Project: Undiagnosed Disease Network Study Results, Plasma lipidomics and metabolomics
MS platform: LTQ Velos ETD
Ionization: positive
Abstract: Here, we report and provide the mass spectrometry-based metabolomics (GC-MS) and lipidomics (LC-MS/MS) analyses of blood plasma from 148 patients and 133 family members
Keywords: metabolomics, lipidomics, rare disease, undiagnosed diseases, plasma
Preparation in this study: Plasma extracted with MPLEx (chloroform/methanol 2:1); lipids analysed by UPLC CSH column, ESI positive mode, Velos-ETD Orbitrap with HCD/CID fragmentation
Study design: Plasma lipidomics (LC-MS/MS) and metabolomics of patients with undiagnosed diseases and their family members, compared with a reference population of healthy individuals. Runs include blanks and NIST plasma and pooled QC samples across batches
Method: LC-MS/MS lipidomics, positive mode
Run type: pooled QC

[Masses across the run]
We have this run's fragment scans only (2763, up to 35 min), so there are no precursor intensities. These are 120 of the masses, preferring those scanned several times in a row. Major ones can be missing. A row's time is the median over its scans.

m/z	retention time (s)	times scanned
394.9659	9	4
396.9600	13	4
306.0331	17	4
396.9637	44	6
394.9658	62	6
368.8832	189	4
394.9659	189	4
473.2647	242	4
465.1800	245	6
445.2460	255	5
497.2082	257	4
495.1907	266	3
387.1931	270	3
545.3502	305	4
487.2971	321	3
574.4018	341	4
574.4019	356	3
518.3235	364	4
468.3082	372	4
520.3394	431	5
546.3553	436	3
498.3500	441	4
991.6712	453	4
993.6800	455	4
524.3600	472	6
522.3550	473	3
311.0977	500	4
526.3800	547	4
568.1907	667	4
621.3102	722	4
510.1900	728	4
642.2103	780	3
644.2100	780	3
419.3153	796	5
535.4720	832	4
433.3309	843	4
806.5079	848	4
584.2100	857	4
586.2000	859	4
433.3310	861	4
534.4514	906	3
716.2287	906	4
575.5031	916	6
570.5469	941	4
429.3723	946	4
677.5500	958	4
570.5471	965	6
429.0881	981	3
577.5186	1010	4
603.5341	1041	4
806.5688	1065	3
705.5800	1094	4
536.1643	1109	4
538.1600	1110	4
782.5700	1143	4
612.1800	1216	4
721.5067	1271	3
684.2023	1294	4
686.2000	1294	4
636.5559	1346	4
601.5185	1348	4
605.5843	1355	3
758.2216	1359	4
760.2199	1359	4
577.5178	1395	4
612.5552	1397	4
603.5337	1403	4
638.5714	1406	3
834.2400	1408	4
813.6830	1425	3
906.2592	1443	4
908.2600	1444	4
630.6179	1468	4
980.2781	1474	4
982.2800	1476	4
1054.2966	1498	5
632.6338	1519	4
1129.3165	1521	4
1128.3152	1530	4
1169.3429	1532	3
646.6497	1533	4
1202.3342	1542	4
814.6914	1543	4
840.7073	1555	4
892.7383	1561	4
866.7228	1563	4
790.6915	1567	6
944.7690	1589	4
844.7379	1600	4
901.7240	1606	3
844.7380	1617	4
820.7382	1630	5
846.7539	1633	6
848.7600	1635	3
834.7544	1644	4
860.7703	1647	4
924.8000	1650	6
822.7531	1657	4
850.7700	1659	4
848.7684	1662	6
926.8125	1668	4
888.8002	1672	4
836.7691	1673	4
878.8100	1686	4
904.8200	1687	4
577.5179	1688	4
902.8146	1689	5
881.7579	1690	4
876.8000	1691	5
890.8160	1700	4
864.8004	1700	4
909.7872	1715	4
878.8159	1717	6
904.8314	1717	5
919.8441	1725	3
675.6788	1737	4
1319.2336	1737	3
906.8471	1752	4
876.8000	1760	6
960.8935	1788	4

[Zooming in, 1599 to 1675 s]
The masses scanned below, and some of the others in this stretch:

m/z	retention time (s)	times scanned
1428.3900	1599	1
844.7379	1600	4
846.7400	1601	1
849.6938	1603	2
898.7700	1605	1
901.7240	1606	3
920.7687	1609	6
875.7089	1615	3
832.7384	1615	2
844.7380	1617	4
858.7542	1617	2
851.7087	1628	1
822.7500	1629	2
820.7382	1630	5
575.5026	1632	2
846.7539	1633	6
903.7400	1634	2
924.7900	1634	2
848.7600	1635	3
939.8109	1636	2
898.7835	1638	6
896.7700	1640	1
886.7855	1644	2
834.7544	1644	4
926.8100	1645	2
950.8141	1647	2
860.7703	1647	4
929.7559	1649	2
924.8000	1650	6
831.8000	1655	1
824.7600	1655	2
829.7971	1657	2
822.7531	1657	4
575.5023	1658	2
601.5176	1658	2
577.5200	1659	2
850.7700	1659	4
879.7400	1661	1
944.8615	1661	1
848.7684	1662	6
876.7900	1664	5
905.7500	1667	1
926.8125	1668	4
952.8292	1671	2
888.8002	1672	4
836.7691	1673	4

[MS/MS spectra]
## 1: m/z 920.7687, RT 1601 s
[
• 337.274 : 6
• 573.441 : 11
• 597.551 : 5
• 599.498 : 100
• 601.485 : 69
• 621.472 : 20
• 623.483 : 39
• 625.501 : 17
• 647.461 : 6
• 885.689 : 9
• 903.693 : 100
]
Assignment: Tentative composition C59H102NO6+.

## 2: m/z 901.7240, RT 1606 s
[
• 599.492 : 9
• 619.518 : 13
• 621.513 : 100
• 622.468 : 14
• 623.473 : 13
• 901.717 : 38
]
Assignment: The ion is C57H98NaO6+. This scan alone may not settle the call.

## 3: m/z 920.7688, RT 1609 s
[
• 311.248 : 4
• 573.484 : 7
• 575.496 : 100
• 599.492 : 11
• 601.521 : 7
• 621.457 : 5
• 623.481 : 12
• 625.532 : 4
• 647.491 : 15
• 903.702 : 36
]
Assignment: Tentative composition C59H102NO6+.

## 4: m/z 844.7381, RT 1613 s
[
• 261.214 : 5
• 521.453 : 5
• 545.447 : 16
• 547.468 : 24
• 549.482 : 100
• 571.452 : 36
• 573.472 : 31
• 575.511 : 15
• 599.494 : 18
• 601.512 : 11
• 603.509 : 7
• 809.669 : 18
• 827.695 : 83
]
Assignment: The ion is C53H98NO6+. This scan alone may not settle the call.

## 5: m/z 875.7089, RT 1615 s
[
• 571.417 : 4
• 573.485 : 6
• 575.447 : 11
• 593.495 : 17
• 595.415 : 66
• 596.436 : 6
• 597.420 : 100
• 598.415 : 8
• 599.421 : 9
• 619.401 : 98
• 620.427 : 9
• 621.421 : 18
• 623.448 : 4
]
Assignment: The ion is C55H96NaO6+. This scan alone may not settle the call.

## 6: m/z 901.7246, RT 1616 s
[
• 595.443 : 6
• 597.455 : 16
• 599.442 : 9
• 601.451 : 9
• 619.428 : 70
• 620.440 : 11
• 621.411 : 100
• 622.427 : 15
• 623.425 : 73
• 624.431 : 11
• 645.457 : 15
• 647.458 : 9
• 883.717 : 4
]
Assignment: The ion is C57H98NaO6+. This scan alone may not settle the call.

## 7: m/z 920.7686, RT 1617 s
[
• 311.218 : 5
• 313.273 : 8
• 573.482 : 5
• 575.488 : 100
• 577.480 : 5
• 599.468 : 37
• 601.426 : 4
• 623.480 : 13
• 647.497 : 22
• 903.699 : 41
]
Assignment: Tentative composition C59H102NO6+.

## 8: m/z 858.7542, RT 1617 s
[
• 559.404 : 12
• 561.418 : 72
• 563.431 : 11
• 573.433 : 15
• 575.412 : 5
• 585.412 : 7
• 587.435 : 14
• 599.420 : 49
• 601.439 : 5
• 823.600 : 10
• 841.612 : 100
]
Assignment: The ion is C54H100NO6+. This scan alone may not settle the call. Much of the strong signal is not assigned to this ion.

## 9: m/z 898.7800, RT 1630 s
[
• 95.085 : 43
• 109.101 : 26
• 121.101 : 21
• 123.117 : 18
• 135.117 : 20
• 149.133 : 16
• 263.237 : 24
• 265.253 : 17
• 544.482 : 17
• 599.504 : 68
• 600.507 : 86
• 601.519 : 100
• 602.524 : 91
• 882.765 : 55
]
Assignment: Lipid: TG 54:5 (C57H100O6, [M+NH4]+). Sum composition; the individual chains are not resolved.
Peak formulas, by exact mass: m/z 95.085 C7H11+ | m/z 109.101 C8H13+ | m/z 121.101 C9H13+ | m/z 123.117 C9H15+ | m/z 135.117 C10H15+ | m/z 149.133 C11H17+ | m/z 263.237 C18H31O+ | m/z 265.253 C18H33O+ | m/z 599.504 C39H67O4+ | m/z 601.519 C39H69O4+ | m/z 882.765 C57H102O6+•

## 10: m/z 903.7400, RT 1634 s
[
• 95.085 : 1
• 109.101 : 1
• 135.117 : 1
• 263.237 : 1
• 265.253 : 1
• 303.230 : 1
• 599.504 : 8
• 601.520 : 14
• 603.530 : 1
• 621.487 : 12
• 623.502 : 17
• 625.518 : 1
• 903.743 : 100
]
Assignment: Comes out with scan 9, and the two masses fit one molecule, C57H100O6, as [M+NH4]+ there and [M+Na]+ here. So this ion is probably C57H100NaO6+.
Peak formulas, by exact mass: m/z 95.085 C7H11+ | m/z 109.101 C8H13+ | m/z 135.117 C10H15+ | m/z 263.237 C18H31O+ | m/z 265.253 C18H33O+ | m/z 303.230 C18H32NaO2+ | m/z 601.520 C39H69O4+ | m/z 603.530 C37H72NaO4+ | m/z 903.743 C57H100NaO6+ (precursor)

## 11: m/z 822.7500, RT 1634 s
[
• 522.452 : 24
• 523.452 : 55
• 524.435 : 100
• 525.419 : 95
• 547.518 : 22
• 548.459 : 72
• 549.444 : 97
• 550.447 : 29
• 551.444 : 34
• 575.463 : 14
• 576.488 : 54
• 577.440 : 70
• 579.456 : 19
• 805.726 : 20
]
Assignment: Tentative composition C51H100NO6+. This scan alone may not settle the call. Much of the strong signal is not assigned to this ion.

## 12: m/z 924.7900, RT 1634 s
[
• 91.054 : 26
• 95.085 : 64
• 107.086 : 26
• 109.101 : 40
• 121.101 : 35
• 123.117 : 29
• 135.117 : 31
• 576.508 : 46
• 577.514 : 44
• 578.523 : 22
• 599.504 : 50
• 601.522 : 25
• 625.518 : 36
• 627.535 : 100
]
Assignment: The ion is C59H104NO6+. Estimated probability 0.97. Likely class: Glycerolipids. The selected precursor is its M+2 isotope peak.

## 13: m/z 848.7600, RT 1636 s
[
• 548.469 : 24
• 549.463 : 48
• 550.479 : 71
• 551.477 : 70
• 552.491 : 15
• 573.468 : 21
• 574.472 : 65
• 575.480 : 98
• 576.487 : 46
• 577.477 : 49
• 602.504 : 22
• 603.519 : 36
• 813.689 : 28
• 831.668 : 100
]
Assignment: Tentative composition C53H100NO6+. The selected precursor is its M+2 isotope peak.

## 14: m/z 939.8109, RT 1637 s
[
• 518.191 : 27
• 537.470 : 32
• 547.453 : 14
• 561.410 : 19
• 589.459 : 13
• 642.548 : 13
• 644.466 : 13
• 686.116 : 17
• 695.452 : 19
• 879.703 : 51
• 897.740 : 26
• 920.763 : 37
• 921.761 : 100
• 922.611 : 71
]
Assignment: The ion is C59H107N2O6+. This ion alone may not settle the call.

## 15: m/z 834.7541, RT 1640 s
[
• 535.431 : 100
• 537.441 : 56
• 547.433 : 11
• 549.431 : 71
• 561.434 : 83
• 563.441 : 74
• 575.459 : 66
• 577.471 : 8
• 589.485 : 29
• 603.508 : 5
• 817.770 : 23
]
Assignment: Tentative composition C52H100NO6+. Much of the strong signal is not assigned to this ion.

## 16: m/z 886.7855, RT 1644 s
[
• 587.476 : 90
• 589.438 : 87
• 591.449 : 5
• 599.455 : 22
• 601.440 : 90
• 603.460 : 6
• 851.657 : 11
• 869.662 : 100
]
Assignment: Tentative composition C56H104NO6+. Much of the strong signal is not assigned to this ion.

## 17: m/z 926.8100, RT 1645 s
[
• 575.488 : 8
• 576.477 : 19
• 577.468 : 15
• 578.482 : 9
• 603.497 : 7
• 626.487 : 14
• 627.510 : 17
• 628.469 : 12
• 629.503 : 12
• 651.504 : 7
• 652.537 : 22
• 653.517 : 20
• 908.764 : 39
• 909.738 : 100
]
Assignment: Tentative composition C59H106NO6+. The selected precursor is its M+2 isotope peak.

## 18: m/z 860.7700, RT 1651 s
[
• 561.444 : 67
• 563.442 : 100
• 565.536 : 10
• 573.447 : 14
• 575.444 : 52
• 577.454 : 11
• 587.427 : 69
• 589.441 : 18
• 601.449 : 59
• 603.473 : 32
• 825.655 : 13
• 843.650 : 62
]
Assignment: The ion is C54H102NO6+. This scan alone may not settle the call. Much of the strong signal is not assigned to this ion.

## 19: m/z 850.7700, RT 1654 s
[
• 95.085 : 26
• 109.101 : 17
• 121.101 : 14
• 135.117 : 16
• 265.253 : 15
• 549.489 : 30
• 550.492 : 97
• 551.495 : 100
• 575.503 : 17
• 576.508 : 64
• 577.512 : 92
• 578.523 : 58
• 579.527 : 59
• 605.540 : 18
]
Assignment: Low-mass fragments fit 135.117 C10H15+, 121.101 C9H13+, 109.101 C8H13+, 95.085 C7H11+. No formula scored well. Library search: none.

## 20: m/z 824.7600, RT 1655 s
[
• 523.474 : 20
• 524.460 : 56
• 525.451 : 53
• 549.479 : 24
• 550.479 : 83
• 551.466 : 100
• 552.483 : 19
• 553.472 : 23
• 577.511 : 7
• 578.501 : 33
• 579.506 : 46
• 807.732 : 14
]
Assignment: Tentative composition C51H100NO6+. The selected precursor is its M+2 isotope peak.

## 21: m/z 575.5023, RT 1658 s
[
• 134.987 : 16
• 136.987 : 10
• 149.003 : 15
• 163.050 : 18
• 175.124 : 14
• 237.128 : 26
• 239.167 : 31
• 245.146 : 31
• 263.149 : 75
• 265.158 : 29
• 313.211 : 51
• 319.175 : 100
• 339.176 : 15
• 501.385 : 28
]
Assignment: The ion is C37H67O4+. This scan alone may not settle the call. Much of the strong signal is not assigned to this ion.

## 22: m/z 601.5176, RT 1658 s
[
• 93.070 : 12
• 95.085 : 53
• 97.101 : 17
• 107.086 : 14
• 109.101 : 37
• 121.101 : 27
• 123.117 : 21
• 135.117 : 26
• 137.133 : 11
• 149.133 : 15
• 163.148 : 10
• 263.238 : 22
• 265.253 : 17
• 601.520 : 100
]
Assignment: Ion C39H69O4+, likely [M+H-H2O]+ of C39H70O5; structure open. Estimated probability 0.85.
Peak formulas, by exact mass: m/z 93.070 C7H9+ | m/z 95.085 C7H11+ | m/z 97.101 C7H13+ | m/z 107.086 C8H11+ | m/z 109.101 C8H13+ | m/z 121.101 C9H13+ | m/z 123.117 C9H15+ | m/z 135.117 C10H15+ | m/z 137.133 C10H17+ | m/z 149.133 C11H17+ | m/z 163.148 C12H19+ | m/z 263.238 C18H31O+ | m/z 265.253 C18H33O+ | m/z 601.520 C39H69O4+ (precursor)

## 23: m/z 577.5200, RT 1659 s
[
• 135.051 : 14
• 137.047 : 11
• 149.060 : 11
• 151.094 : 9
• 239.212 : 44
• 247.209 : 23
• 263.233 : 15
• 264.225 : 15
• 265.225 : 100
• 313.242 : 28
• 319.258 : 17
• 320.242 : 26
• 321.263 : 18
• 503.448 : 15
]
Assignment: The ion is C37H69O4+. This scan alone may not settle the call. Much of the strong signal is not assigned to this ion.

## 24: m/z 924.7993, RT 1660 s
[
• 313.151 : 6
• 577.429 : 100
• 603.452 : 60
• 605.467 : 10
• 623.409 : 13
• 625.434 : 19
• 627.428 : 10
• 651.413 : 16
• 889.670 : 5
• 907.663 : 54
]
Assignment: Tentative composition C59H106NO6+.

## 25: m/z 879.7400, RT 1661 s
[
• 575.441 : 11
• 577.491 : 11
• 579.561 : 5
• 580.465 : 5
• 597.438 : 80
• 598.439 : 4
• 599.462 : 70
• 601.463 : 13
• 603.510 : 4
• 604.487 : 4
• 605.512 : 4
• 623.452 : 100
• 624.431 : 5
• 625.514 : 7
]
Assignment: Tentative composition C55H100NaO6+. This scan alone may not settle the call. Much of the strong signal is not assigned to this ion.

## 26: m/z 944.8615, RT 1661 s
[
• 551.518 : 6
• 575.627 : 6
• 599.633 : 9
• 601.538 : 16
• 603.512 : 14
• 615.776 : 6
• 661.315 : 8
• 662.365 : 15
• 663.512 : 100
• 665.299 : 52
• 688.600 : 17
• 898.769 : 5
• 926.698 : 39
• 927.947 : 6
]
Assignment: Tentative composition C60H114NO6+. Much of the strong signal is not assigned to this ion.

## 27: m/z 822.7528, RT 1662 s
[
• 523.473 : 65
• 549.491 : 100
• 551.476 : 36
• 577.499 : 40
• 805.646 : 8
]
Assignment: The ion is C51H100NO6+.

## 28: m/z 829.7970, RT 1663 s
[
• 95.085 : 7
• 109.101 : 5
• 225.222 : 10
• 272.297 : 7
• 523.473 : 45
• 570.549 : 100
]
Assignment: Low-mass fragments fit 109.101 C8H13+, 95.085 C7H11+. No formula scored well. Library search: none.

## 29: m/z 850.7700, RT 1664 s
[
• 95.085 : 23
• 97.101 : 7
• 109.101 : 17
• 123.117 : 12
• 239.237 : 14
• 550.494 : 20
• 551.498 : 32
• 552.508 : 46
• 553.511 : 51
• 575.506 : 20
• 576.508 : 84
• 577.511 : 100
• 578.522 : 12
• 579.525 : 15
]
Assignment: Low-mass fragments fit 123.117 C9H15+, 109.101 C8H13+, 97.101 C7H13+, 95.085 C7H11+. No formula scored well. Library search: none.

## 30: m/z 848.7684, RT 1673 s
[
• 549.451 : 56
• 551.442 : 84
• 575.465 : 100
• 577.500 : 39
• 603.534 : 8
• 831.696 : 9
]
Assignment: The ion is C53H102NO6+. This scan alone may not settle the call. Much of the strong signal is not assigned to this ion.

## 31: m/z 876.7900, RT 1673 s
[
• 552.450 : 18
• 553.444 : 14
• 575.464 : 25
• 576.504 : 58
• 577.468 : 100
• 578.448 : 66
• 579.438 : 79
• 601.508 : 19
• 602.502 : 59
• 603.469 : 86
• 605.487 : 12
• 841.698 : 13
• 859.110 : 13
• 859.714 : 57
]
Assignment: The ion is C55H104NO6+. The selected precursor is its M+2 isotope peak.

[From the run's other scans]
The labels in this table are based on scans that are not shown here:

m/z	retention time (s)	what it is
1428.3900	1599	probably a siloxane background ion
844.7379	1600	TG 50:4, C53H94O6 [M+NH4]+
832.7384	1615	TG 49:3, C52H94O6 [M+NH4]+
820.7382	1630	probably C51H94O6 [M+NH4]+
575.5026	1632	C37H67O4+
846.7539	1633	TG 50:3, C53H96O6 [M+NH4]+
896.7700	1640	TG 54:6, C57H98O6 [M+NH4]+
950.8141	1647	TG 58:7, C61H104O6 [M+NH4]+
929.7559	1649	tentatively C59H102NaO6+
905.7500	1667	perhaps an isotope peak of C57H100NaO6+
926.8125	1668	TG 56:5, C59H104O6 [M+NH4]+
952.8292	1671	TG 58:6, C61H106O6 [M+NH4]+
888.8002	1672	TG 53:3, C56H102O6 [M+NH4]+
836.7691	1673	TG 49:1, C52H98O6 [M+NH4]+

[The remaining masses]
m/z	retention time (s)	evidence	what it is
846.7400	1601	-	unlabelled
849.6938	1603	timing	probably [M+Na]+ of the molecule that gives 844.7379 (TG 50:4)
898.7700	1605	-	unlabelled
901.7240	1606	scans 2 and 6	probably C57H98NaO6+
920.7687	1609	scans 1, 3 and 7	tentatively C59H102NO6+
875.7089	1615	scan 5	probably C55H96NaO6+
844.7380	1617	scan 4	probably C53H98NO6+
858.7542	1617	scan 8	probably C54H100NO6+ (the spectrum may be mixed)
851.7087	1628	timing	probably [M+Na]+ of the molecule that gives 846.7539 (TG 50:3)
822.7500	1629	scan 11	tentatively C51H100NO6+ (the spectrum may be mixed)
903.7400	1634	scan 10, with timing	probably [M+Na]+ of the molecule that gives 898.7835 (TG 54:5)
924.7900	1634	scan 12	perhaps an isotope peak of C59H104NO6+
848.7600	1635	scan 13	perhaps an isotope peak of C53H100NO6+
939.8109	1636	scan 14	probably C59H107N2O6+
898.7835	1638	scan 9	TG 54:5, C57H100O6 [M+NH4]+
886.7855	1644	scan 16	tentatively C56H104NO6+ (the spectrum may be mixed)
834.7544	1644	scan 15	tentatively C52H100NO6+ (the spectrum may be mixed)
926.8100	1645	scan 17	perhaps an isotope peak of C59H106NO6+
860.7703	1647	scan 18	probably C54H102NO6+ (the spectrum may be mixed)
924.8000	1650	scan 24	tentatively C59H106NO6+
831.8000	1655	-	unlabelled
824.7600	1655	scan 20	perhaps an isotope peak of C51H100NO6+
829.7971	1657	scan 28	unlabelled
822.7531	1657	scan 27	probably C51H100NO6+
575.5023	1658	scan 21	probably C37H67O4+ (the spectrum may be mixed)
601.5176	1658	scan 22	probably C39H70O5 [M+H-H2O]+
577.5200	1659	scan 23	probably C37H69O4+ (the spectrum may be mixed)
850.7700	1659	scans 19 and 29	unlabelled
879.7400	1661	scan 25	tentatively C55H100NaO6+ (the spectrum may be mixed)
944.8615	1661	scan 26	tentatively C60H114NO6+ (the spectrum may be mixed)
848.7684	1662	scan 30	probably C53H102NO6+ (the spectrum may be mixed)
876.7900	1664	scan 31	perhaps an isotope peak of C55H104NO6+

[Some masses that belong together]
- At 1600 s, 2 masses probably come from one molecule, TG 50:4 (C53H94O6): 844.7379 [M+NH4]+ and 849.6938 [M+Na]+.
- At 1633 s, 2 masses probably come from one molecule, TG 50:3 (C53H96O6): 846.7539 [M+NH4]+ and 851.7087 [M+Na]+.
- At 1638 s, 2 masses probably come from one molecule, TG 54:5 (C57H100O6): 898.7835 [M+NH4]+ and 903.7400 [M+Na]+.